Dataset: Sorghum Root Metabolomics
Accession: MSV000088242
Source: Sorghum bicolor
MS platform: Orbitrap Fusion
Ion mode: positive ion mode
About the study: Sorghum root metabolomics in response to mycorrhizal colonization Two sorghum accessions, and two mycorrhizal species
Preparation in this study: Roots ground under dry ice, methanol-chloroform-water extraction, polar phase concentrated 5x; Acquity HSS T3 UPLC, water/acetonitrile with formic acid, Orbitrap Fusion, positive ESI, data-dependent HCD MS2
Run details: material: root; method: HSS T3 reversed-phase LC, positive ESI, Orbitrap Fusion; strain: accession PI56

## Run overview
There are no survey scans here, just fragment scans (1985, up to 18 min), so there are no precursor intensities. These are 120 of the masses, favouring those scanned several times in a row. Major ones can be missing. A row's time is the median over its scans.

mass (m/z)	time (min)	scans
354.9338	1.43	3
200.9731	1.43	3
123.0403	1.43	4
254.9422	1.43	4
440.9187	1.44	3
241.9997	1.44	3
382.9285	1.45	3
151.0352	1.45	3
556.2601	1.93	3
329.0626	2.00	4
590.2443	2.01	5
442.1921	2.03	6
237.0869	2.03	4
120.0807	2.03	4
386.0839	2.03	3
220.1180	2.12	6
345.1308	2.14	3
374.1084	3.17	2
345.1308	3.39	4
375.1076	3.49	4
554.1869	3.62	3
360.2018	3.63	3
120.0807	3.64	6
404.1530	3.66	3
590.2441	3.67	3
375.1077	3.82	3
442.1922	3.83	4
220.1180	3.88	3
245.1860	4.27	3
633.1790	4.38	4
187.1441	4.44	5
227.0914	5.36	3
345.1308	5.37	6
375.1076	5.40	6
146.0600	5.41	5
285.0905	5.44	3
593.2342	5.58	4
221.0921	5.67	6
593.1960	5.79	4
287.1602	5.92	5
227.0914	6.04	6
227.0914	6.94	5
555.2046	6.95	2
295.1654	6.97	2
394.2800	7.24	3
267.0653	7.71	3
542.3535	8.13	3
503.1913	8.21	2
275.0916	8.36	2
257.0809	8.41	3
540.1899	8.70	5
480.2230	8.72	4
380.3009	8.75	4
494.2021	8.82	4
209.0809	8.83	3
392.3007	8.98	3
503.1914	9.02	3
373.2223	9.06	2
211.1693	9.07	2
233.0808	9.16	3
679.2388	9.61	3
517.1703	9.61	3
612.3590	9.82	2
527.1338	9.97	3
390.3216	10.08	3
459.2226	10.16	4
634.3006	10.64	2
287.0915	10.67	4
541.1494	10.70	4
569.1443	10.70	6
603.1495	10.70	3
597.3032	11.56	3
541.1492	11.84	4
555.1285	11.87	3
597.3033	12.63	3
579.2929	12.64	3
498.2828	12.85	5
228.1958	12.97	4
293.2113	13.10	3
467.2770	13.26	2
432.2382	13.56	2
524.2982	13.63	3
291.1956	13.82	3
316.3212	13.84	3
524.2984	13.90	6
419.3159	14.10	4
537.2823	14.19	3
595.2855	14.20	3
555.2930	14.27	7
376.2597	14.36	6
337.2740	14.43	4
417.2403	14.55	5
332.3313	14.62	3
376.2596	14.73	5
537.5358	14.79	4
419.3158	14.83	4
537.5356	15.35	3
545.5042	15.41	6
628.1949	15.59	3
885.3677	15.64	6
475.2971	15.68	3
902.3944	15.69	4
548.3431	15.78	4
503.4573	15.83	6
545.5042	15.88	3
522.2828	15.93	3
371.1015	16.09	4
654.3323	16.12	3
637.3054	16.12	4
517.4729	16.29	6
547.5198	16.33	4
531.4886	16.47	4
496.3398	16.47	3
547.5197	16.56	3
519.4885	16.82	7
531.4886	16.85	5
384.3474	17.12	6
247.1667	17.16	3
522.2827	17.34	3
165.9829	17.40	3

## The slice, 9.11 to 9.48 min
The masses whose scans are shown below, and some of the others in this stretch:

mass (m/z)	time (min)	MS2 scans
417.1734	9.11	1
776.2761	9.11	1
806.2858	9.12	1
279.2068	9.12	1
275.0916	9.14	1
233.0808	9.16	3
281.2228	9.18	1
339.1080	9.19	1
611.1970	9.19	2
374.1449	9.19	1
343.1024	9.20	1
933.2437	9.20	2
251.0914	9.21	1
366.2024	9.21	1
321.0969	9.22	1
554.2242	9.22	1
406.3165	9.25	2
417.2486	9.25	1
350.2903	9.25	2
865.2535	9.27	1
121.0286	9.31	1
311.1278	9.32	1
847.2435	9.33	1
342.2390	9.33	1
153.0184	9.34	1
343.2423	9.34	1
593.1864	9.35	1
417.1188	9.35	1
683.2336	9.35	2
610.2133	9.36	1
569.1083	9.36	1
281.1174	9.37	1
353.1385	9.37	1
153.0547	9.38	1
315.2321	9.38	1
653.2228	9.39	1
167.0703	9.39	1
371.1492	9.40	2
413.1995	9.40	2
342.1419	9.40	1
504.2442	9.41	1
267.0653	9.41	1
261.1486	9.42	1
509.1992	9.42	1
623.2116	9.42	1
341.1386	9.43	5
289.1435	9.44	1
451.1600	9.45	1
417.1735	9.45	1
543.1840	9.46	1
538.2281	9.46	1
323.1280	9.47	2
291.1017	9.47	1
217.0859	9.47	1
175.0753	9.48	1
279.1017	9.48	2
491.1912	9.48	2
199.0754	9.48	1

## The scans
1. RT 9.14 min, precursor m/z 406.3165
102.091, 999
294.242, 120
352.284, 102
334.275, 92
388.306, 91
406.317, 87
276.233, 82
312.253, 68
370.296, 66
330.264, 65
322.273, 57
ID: Ion C21H44NO6+, likely [M+H]+ of C21H43NO6; structure open. Estimated probability 0.86.
Fragment ions:
  406.317 = C21H44NO6+ precursor
  352.284 = C21H38NO3+
  330.264 = C18H36NO4+
  322.273 = C20H36NO2+
  312.253 = C18H34NO3+
  294.242 = C18H32NO2+
  102.091 = C5H12NO+

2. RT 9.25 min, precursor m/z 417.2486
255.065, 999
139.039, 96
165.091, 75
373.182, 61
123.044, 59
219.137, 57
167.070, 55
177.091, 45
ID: Ion formula probably C21H37O8+. This spectrum alone may not be enough to confirm it. Much of the strong signal is not assigned to this ion.

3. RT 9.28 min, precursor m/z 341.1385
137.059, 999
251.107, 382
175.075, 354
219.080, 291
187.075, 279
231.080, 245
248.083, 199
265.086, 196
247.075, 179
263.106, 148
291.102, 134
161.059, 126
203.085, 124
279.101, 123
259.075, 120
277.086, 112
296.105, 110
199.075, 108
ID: The ion is C20H21O5+. Estimated probability 1.00.
Fragment ions:
  279.101 = C18H15O3+
  277.086 = C18H13O3+
  265.086 = C17H13O3+
  263.106 = C18H15O2+
  259.075 = C18H11O2+
  251.107 = C17H15O2+
  248.083 = C17H12O2+•
  247.075 = C17H11O2+
  231.080 = C17H11O+
  219.080 = C16H11O+
  203.085 = C16H11+
  199.075 = C13H11O2+
  187.075 = C12H11O2+
  175.075 = C11H11O2+
  161.059 = C10H9O2+
  137.059 = C8H9O2+

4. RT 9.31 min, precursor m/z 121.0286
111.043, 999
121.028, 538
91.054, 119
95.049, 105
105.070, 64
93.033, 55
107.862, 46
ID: The ion is C7H5O2+.

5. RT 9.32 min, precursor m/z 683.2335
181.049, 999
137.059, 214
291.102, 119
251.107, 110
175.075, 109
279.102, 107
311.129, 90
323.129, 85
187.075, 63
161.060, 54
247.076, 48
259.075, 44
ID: The ion is C35H39O14+. Estimated probability 0.99.
Fragment ions:
  291.102 = C19H15O3+
  259.075 = C18H11O2+
  247.076 = C17H11O2+
  187.075 = C12H11O2+
  181.049 = C9H9O4+
  175.075 = C11H11O2+
  161.060 = C10H9O2+
  137.059 = C8H9O2+

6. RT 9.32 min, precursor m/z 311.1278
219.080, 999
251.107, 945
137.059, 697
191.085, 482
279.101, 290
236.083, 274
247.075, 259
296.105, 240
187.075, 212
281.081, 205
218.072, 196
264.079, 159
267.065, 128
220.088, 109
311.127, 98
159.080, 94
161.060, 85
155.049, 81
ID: The ion is C19H19O4+. Estimated probability 1.00.
Fragment ions:
  311.127 = C19H19O4+ precursor
  279.101 = C18H15O3+
  267.065 = C16H11O4+
  251.107 = C17H15O2+
  247.075 = C17H11O2+
  236.083 = C16H12O2+•
  220.088 = C16H12O+•
  219.080 = C16H11O+
  218.072 = C16H10O+•
  191.085 = C15H11+
  187.075 = C12H11O2+
  161.060 = C10H9O2+
  159.080 = C11H11O+
  155.049 = C11H7O+
  137.059 = C8H9O2+

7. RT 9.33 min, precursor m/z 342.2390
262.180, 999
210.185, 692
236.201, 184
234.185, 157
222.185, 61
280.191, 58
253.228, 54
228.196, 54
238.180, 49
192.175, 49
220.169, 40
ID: Candidate ion formulas, none certain: C17H32N3O4+ 0.57. If right, neutral C17H31N3O4, [M+H]+. If C17H32N3O4+: fragments: 262.180 C16H24NO2+, 238.180 C14H24NO2+, 236.201 C15H26NO+, 234.185 C15H24NO+, 228.196 C13H26NO2+, 222.185 C14H24NO+, 220.169 C14H22NO+, 210.185 C13H24NO+, 192.175 C13H22N+.

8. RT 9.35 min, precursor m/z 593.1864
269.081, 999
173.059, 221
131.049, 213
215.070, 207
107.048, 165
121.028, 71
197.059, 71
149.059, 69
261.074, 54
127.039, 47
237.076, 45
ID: Tentatively COc1ccc(-c2coc3cc(OC4OC(CO)C(O)C(OC5OC(CO)C(O)C(O)C5O)C4O)ccc3c2=O)cc1 or a related isomer (C28H32O14, [M+H]+). Estimated probability 0.52.
Possible structures for C28H32O14 [M+H]+ (probability):
  COc1ccc(-c2coc3cc(OC4OC(CO)C(O)C(OC5OC(CO)C(O)C(O)C5O)C4O)ccc3c2=O)cc1, p=0.07
  COc1ccc(-c2coc3cc(OC4OC(COC5OC(CO)C(O)C(O)C5O)C(O)C(O)C4O)ccc3c2=O)cc1, p=0.05
  not listed, p=0.88
Fragment ions:
  269.081 = C16H13O4+
  215.070 = C13H11O3+
  197.059 = C13H9O2+
  173.059 = C11H9O2+
  149.059 = C9H9O2+
  131.049 = C9H7O+
  127.039 = C6H7O3+
  121.028 = C7H5O2+
  107.048 = C7H7O+

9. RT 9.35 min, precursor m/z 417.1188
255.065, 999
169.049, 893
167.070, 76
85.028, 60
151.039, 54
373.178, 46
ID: Candidate ion formulas, none certain: C21H21O9+ 0.55; C22H25O4S2+ 0.16. If right, neutral C21H20O9, [M+H]+. If C21H21O9+: assigned ions: 255.065 C15H11O4+, 169.049 C8H9O4+, 167.070 C9H11O3+, 151.039 C8H7O3+, 85.028 C4H5O2+. Precursor loses C6H10O5 to 255.065.

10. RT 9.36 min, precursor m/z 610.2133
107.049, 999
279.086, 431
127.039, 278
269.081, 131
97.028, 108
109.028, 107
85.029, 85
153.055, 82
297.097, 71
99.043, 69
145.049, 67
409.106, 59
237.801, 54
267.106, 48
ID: Ion formula probably C28H36NO14+. Estimated probability 0.70.
Fragment ions:
  279.086 = C14H15O6+
  269.081 = C16H13O4+
  267.106 = C10H19O8+
  153.055 = C8H9O3+
  145.049 = C6H9O4+
  127.039 = C6H7O3+
  109.028 = C6H5O2+
  107.049 = C7H7O+
  99.043 = C5H7O2+
  97.028 = C5H5O2+
  85.029 = C4H5O2+

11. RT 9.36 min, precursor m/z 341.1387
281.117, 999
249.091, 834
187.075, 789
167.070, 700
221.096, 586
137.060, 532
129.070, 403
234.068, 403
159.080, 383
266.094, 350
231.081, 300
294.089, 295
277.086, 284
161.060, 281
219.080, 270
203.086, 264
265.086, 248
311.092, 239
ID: The ion is C20H21O5+. Estimated probability 0.99.
Possible structures for C20H22O6 [M+H-H2O]+ (probability):
  COc1cc(C2COc3c(OC)cc(C=CCO)cc32)cc(OC)c1O, p=0.13
  not listed, p=0.87
Fragment ions:
  294.089 = C18H14O4+•
  281.117 = C18H17O3+
  277.086 = C18H13O3+
  266.094 = C17H14O3+•
  265.086 = C17H13O3+
  249.091 = C17H13O2+
  234.068 = C16H10O2+•
  231.081 = C17H11O+
  221.096 = C16H13O+
  219.080 = C16H11O+
  203.086 = C16H11+
  187.075 = C12H11O2+
  167.070 = C9H11O3+
  161.060 = C10H9O2+
  159.080 = C11H11O+
  137.060 = C8H9O2+
  129.070 = C10H9+

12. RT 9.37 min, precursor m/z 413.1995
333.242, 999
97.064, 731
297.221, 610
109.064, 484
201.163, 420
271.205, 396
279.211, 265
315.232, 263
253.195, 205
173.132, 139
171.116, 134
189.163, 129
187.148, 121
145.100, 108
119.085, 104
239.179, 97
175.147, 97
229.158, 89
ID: Ion C21H33O6S+, likely [M+H]+ of C21H32O6S; structure open. Estimated probability 0.99.
Fragment ions:
  333.242 = C21H33O3+
  315.232 = C21H31O2+
  271.205 = C19H27O+
  253.195 = C19H25+
  239.179 = C18H23+
  229.158 = C16H21O+
  201.163 = C15H21+
  189.163 = C14H21+
  187.148 = C14H19+
  175.147 = C13H19+
  173.132 = C13H17+
  171.116 = C13H15+
  145.100 = C11H13+
  119.085 = C9H11+
  109.064 = C7H9O+
  97.064 = C6H9O+

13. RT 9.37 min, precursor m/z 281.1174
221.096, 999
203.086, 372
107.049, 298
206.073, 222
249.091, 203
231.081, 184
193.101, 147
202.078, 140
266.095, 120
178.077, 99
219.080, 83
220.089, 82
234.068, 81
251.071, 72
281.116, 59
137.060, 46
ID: The ion is C18H17O3+. Estimated probability 1.00.
Fragment ions:
  281.116 = C18H17O3+ precursor
  249.091 = C17H13O2+
  231.081 = C17H11O+
  221.096 = C16H13O+
  219.080 = C16H11O+
  206.073 = C15H10O+•
  203.086 = C16H11+
  202.078 = C16H10+•
  193.101 = C15H13+
  137.060 = C8H9O2+
  107.049 = C7H7O+

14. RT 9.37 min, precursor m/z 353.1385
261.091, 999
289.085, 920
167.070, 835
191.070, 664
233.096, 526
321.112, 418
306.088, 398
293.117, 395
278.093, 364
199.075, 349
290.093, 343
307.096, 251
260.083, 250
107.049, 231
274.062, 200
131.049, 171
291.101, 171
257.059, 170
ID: The ion is C21H21O5+. Estimated probability 1.00.
Fragment ions:
  321.112 = C20H17O4+
  307.096 = C19H15O4+
  306.088 = C19H14O4+•
  293.117 = C19H17O3+
  291.101 = C19H15O3+
  290.093 = C19H14O3+•
  289.085 = C19H13O3+
  278.093 = C18H14O3+•
  274.062 = C18H10O3+•
  261.091 = C18H13O2+
  260.083 = C18H12O2+•
  233.096 = C17H13O+
  199.075 = C13H11O2+
  191.070 = C11H11O3+
  167.070 = C9H11O3+
  131.049 = C9H7O+
  107.049 = C7H7O+

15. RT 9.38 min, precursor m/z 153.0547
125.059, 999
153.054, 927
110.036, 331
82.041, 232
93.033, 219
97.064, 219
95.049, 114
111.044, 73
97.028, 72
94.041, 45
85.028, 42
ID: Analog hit: Penicillic acid | C=C(C)C(=O)C(=CC(=O)O)OC | [M+H]+ | delta -18.0106 | -H2O. Ion formula C8H9O3+. The link is tentative.
Fragment ions:
  153.054 = C8H9O3+ precursor
  125.059 = C7H9O2+
  111.044 = C6H7O2+
  110.036 = C6H6O2+•
  97.064 = C6H9O+
  93.033 = C6H5O+

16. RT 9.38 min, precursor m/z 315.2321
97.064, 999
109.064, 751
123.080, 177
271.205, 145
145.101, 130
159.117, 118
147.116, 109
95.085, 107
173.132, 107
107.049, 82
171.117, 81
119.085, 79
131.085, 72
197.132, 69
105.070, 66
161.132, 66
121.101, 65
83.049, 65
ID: The ion is C21H31O2+. Estimated probability 1.00. Class: Steroids and steroid derivatives.
Fragment ions:
  271.205 = C19H27O+
  197.132 = C15H17+
  173.132 = C13H17+
  171.117 = C13H15+
  161.132 = C12H17+
  159.117 = C12H15+
  147.116 = C11H15+
  145.101 = C11H13+
  131.085 = C10H11+
  123.080 = C8H11O+
  121.101 = C9H13+
  119.085 = C9H11+
  109.064 = C7H9O+
  107.049 = C7H7O+
  105.070 = C8H9+
  97.064 = C6H9O+
  95.085 = C7H11+
  83.049 = C5H7O+

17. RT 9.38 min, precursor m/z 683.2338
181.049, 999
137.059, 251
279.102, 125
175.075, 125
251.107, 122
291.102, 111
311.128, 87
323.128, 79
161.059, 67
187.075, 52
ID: The ion is C35H39O14+. Estimated probability 0.99.
Fragment ions:
  251.107 = C17H15O2+
  187.075 = C12H11O2+
  181.049 = C9H9O4+
  175.075 = C11H11O2+
  161.059 = C10H9O2+
  137.059 = C8H9O2+

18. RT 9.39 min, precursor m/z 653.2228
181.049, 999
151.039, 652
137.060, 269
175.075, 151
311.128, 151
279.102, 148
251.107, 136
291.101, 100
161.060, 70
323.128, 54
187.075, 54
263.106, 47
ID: Ion formula probably C34H37O13+. Estimated probability 0.90.
Fragment ions:
  291.101 = C19H15O3+
  263.106 = C18H15O2+
  251.107 = C17H15O2+
  187.075 = C12H11O2+
  181.049 = C9H9O4+
  175.075 = C11H11O2+
  161.060 = C10H9O2+
  151.039 = C8H7O3+
  137.060 = C8H9O2+

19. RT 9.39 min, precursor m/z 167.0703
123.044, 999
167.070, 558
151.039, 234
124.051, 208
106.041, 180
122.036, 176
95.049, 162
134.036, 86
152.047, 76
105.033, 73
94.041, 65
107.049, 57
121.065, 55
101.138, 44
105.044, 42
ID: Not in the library, but it fragments like 4-Allylpyrocatechol (C=CCc1ccc(O)c(O)c1) offset by +15.9949 = +O. Likely C9H10O3, observed as [M+H]+. Suggests an extra oxygen (hydroxylated or oxidized form). The scaffold is a hypothesis.
Fragment ions:
  167.070 = C9H11O3+ precursor
  151.039 = C8H7O3+
  124.051 = C7H8O2+•
  123.044 = C7H7O2+
  122.036 = C7H6O2+•
  107.049 = C7H7O+
  106.041 = C7H6O+•
  105.033 = C7H5O+
  95.049 = C6H7O+

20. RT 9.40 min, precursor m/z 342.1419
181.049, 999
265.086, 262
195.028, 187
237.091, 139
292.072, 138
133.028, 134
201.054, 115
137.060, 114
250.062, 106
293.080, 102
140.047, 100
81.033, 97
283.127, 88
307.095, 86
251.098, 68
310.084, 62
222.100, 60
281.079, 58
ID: The ion is C20H21O5+. What was isolated is the M+1 isotope of that ion. Estimated probability 0.96.

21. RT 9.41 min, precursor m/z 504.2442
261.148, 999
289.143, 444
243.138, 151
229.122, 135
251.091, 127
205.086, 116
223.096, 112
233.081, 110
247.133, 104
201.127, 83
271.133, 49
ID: Ion C23H38NO11+, likely [M+NH4]+ of C23H34O11; structure open. Estimated probability 0.97.
Fragment ions:
  271.133 = C17H19O3+
  261.148 = C16H21O3+
  251.091 = C13H15O5+
  247.133 = C15H19O3+
  243.138 = C16H19O2+
  233.081 = C13H13O4+
  229.122 = C15H17O2+
  223.096 = C12H15O4+
  205.086 = C12H13O3+
  201.127 = C14H17O+

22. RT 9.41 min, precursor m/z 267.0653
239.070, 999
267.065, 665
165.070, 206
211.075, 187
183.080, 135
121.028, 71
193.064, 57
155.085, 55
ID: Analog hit: 1,5-dihydroxyanthraquinone | O=C1c2cccc(O)c2C(=O)c2cccc(O)c21 | [M+H]+ | delta +26.0157 | +C2H2. Formula C16H10O4, [M+H]+. The link is tentative.
Fragment ions:
  267.065 = C16H11O4+ precursor
  239.070 = C15H11O3+
  211.075 = C14H11O2+
  193.064 = C14H9O+
  183.080 = C13H11O+
  121.028 = C7H5O2+

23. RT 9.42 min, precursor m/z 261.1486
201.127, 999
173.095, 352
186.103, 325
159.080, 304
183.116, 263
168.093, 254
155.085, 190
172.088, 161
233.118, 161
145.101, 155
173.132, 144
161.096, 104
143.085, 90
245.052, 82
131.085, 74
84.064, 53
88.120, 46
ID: The ion is C16H21O3+. Estimated probability 1.00.
Fragment ions:
  233.118 = C14H17O3+
  201.127 = C14H17O+
  186.103 = C13H14O+•
  183.116 = C14H15+
  173.132 = C13H17+
  173.095 = C12H13O+
  172.088 = C12H12O+•
  168.093 = C13H12+•
  161.096 = C11H13O+
  159.080 = C11H11O+
  155.085 = C12H11+
  145.101 = C11H13+
  143.085 = C11H11+
  131.085 = C10H11+

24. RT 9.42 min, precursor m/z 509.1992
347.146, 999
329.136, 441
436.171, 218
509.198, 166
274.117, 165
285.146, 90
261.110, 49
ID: Comes out with scan 21, and together they fit one molecule, C23H34O11, as [M+NH4]+ there and [M+Na]+ here. That would make the ion C23H34NaO11+.
Fragment ions:
  509.198 = C23H34NaO11+ precursor
  436.171 = C22H28O9+•
  347.146 = C17H24NaO6+
  329.136 = C17H22NaO5+
  274.117 = C14H19NaO4+•

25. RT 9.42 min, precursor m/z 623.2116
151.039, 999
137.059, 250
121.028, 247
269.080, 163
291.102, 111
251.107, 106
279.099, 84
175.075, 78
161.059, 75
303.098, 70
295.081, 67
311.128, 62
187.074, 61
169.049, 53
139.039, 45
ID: Ion formula probably C33H35O12+. Estimated probability 0.73.
Fragment ions:
  295.081 = C14H15O7+
  269.080 = C16H13O4+
  251.107 = C17H15O2+
  187.074 = C12H11O2+
  175.075 = C11H11O2+
  169.049 = C8H9O4+
  161.059 = C10H9O2+
  151.039 = C8H7O3+
  139.039 = C7H7O3+
  137.059 = C8H9O2+
  121.028 = C7H5O2+

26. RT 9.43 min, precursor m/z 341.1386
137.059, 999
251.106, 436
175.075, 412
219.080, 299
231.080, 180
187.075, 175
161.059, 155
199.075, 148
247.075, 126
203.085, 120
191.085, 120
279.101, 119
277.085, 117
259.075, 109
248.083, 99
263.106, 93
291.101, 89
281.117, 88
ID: The ion is C20H21O5+. Estimated probability 1.00.
Fragment ions:
  291.101 = C19H15O3+
  281.117 = C18H17O3+
  279.101 = C18H15O3+
  277.085 = C18H13O3+
  263.106 = C18H15O2+
  259.075 = C18H11O2+
  251.106 = C17H15O2+
  247.075 = C17H11O2+
  231.080 = C17H11O+
  219.080 = C16H11O+
  203.085 = C16H11+
  199.075 = C13H11O2+
  191.085 = C15H11+
  187.075 = C12H11O2+
  175.075 = C11H11O2+
  161.059 = C10H9O2+
  137.059 = C8H9O2+

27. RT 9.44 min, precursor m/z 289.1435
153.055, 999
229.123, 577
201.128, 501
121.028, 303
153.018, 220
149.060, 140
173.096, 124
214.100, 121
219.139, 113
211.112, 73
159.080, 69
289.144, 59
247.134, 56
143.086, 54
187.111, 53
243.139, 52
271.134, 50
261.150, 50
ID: The ion is C17H21O4+. Estimated probability 0.99.
Fragment ions:
  289.144 = C17H21O4+ precursor
  211.112 = C15H15O+
  201.128 = C14H17O+
  187.111 = C13H15O+
  173.096 = C12H13O+
  159.080 = C11H11O+
  153.055 = C8H9O3+
  153.018 = C7H5O4+
  149.060 = C9H9O2+
  143.086 = C11H11+
  121.028 = C7H5O2+

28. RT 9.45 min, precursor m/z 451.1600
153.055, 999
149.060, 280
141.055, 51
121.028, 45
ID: The ion is C22H27O10+. Estimated probability 0.99. Class: Flavonoids.
Fragment ions:
  153.055 = C8H9O3+
  149.060 = C9H9O2+
  141.055 = C7H9O3+
  121.028 = C7H5O2+

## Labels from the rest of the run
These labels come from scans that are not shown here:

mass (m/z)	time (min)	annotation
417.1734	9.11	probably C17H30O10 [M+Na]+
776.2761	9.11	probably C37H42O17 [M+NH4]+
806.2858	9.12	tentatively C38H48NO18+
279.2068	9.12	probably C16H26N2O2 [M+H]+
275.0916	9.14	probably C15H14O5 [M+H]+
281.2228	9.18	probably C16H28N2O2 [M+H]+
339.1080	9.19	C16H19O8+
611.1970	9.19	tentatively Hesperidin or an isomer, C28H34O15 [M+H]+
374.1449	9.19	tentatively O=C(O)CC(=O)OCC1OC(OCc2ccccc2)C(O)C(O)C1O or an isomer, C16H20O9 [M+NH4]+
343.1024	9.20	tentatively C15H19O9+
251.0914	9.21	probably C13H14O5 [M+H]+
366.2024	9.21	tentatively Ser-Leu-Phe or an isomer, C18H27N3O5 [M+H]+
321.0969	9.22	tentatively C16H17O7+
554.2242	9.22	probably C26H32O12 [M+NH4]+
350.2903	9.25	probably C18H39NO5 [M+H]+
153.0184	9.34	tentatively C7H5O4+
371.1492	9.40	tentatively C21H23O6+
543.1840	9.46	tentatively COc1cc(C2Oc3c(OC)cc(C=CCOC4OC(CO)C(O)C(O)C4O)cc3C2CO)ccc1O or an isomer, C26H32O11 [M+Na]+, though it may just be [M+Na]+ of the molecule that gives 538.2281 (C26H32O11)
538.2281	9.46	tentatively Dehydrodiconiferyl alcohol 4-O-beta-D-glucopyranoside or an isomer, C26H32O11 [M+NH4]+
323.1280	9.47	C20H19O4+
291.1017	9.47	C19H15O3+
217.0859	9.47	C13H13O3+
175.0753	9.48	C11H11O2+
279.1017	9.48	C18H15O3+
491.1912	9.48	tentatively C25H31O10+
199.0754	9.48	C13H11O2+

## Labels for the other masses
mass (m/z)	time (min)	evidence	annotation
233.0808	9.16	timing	probably [M+H-H2O]+ of the molecule that gives 251.0914 (C13H14O5)
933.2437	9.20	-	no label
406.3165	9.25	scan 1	probably C21H43NO6 [M+H]+
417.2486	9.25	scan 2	tentatively C21H37O8+ (the spectrum may be mixed)
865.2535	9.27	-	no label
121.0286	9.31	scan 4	probably C7H5O2+
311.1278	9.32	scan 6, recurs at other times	C19H19O4+ (perhaps background, or a peak's tail)
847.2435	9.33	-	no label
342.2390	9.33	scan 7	no label
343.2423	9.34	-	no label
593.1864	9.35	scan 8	tentatively COc1ccc(-c2coc3cc(OC4OC(CO)C(O)C(OC5OC(CO)C(O)C(O)C5O)C4O)ccc3c2=O)cc1 or an isomer, C28H32O14 [M+H]+
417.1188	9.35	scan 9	no label
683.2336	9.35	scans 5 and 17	C35H39O14+
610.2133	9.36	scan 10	tentatively C28H36NO14+
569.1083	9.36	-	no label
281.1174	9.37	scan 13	C18H17O3+
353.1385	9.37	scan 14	C21H21O5+
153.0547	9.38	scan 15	C8H9O3+
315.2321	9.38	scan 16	C21H31O2+
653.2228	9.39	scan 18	tentatively C34H37O13+
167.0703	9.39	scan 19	probably C9H10O3 [M+H]+
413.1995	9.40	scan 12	probably C21H32O6S [M+H]+
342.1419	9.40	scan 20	perhaps an isotope peak of C20H21O5+
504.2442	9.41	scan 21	probably C23H34O11 [M+NH4]+
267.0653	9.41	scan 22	probably C16H10O4 [M+H]+
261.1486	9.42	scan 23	C16H21O3+
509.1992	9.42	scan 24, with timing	probably [M+Na]+ of the molecule that gives 504.2442 (C23H34O11)
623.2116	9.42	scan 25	tentatively C33H35O12+
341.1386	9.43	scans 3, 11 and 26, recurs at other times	C20H21O5+ (perhaps background, or a peak's tail)
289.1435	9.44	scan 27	C17H21O4+
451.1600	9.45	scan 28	C22H27O10+
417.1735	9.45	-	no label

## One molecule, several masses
- At 9.21 min, 2 masses probably come from one molecule, C13H14O5: 251.0914 [M+H]+ and 233.0808 [M+H-H2O]+.
- At 9.41 min, 2 masses probably come from one molecule, C23H34O11: 504.2442 [M+NH4]+ and 509.1992 [M+Na]+.